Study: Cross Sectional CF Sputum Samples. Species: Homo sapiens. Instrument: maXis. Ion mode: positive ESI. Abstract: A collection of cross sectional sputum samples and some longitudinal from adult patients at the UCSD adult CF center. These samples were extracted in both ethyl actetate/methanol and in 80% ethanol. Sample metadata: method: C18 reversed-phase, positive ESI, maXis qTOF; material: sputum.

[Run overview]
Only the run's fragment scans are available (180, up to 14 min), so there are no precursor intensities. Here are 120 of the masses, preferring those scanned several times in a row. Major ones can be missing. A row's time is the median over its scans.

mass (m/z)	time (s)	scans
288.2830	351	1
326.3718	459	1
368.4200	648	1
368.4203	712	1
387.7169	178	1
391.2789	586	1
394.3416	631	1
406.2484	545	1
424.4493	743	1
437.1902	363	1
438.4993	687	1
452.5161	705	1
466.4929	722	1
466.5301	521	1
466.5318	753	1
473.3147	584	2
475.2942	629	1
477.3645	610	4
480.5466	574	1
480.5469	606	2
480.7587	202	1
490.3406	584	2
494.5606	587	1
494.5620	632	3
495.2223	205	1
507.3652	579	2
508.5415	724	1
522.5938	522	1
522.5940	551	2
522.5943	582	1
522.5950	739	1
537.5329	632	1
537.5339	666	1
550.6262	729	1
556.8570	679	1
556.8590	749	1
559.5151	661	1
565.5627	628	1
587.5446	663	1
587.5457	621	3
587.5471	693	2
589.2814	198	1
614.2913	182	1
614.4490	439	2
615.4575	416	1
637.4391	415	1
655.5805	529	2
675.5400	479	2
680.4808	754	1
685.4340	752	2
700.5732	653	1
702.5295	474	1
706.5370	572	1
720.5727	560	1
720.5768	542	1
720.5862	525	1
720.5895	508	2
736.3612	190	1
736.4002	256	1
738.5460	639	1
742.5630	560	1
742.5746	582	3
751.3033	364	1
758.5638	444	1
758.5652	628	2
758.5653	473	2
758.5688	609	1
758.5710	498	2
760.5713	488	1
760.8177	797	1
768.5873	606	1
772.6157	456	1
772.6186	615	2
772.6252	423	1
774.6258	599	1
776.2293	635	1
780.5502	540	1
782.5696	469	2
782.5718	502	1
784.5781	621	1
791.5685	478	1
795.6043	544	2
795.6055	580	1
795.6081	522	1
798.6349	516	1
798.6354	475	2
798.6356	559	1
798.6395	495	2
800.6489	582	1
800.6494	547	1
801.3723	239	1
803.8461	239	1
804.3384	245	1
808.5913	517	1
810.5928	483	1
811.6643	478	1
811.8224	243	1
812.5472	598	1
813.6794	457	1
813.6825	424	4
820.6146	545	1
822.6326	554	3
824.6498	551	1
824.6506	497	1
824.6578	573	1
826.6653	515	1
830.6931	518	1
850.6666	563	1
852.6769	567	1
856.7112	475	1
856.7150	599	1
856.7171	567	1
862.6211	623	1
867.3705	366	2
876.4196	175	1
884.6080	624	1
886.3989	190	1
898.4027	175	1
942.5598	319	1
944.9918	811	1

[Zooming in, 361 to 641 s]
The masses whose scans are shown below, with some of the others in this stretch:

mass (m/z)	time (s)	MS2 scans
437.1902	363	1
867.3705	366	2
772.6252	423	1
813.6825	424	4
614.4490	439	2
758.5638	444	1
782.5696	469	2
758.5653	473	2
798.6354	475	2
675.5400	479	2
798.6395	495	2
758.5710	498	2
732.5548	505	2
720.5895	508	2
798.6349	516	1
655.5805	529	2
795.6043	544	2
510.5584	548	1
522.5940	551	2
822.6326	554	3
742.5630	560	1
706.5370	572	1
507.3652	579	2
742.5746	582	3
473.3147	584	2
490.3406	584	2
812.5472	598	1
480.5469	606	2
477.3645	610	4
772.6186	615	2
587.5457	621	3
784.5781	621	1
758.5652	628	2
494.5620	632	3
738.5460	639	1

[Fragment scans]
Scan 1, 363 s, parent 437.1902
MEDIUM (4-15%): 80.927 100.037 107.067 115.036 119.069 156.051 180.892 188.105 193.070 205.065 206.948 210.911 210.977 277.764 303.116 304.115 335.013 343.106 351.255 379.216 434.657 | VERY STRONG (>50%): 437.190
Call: Tentative composition C24H30NaO6+. This scan alone may not settle the call.

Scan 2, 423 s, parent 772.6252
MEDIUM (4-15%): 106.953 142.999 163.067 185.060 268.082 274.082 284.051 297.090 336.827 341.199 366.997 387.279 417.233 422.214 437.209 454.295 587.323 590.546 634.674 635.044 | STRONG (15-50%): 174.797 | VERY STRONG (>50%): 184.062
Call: Tentative composition C44H87NO7P+. This scan alone may not settle the call.

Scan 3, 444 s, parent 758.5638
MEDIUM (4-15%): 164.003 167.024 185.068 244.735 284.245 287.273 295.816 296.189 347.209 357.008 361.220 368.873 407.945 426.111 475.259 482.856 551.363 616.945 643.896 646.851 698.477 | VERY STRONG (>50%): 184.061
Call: Tentatively the lipid PC 34:2 (C42H80NO8P, [M+H]+). This scan alone may not settle the call. Confidence 0.66.
Fragment ions:
287.273 C21H35+

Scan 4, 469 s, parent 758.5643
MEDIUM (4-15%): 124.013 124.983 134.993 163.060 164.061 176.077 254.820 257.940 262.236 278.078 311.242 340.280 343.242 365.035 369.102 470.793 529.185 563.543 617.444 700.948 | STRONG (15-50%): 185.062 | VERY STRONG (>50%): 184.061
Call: Tentative composition C42H81NO8P+. This scan alone may not settle the call.

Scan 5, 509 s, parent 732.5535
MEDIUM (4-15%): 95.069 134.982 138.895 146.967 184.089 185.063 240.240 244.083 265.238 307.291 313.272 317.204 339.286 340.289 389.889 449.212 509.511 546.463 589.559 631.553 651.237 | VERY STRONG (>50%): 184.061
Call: Tentative composition C40H79NO8P+. Confidence 0.59.
Fragment ions:
313.272 C19H37O3+
509.511 C37H65+
546.463 C31H65NO4P+
589.559 C39H73O3+

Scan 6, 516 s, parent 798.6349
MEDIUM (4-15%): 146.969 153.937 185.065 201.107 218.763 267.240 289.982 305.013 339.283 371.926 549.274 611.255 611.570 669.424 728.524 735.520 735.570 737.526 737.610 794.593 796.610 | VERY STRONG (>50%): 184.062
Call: Tentative composition C46H89NO7P+. This scan alone may not settle the call.

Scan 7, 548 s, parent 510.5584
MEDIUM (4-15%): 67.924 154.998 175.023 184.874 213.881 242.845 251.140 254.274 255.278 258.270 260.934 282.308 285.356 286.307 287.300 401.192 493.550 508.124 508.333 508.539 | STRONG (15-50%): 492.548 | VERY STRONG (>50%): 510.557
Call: Tentative composition C34H72NO+. The call may need more than this one scan.

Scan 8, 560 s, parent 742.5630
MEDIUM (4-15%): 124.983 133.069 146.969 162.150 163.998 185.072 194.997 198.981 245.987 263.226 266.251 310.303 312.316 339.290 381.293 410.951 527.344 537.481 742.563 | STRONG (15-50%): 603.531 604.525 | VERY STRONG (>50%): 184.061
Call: No confident formula. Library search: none.

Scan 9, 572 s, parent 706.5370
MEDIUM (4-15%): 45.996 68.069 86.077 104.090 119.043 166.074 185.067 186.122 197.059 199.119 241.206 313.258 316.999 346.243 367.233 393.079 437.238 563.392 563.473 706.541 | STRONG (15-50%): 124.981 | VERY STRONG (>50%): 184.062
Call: Tentatively the lipid PC 30:0 (C38H76NO8P, [M+H]+). This scan alone may not settle the call. Confidence 0.66.
Fragment ions:
197.059 C13H9O2+
706.541 precursor

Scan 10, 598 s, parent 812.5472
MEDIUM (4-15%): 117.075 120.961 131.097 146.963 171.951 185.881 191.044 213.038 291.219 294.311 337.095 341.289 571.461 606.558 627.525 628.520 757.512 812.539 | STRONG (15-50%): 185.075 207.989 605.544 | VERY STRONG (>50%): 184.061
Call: Tentative composition C44H79NO10P+. This scan alone may not settle the call. Confidence 0.58.
Fragment ions:
213.038 C9H9O6+
812.539 precursor

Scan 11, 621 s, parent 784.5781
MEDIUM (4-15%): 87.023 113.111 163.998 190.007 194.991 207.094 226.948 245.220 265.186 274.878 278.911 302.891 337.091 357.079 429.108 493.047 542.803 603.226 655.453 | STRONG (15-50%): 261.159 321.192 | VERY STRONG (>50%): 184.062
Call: Composition C44H83NO8P+; not identified further. This scan alone may not settle the call.

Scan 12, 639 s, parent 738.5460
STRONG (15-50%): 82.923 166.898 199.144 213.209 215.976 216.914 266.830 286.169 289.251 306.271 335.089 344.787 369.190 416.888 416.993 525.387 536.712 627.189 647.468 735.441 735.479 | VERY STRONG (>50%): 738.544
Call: Tentative composition C40H77NNaO9+. Another ion of the same compound would help confirm this.

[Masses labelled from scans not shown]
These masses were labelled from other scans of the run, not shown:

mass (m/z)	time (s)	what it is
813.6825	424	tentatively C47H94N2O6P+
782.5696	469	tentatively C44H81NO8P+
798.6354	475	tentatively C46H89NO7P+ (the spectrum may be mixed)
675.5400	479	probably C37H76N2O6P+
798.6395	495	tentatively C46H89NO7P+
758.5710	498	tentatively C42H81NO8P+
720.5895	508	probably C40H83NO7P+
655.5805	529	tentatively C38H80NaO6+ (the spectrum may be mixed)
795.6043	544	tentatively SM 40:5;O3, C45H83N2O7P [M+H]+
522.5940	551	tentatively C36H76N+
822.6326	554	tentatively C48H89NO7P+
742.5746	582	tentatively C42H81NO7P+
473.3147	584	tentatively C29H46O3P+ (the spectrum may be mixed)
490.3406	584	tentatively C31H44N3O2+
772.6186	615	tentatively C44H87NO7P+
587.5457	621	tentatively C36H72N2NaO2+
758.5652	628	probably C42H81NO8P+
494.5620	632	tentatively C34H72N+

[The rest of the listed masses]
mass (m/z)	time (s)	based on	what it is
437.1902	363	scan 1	tentatively C24H30NaO6+
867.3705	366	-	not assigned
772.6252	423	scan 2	tentatively C44H87NO7P+
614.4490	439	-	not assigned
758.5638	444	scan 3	tentatively PC 34:2, C42H80NO8P [M+H]+
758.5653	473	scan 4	tentatively C42H81NO8P+
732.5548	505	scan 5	tentatively C40H79NO8P+
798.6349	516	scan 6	tentatively C46H89NO7P+
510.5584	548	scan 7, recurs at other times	tentatively C34H72NO+ (perhaps background, or a peak's tail)
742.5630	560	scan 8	not assigned
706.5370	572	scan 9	tentatively PC 30:0, C38H76NO8P [M+H]+
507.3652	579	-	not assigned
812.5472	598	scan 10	tentatively C44H79NO10P+
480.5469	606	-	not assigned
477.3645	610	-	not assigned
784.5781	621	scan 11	probably C44H83NO8P+
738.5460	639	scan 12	tentatively C40H77NNaO9+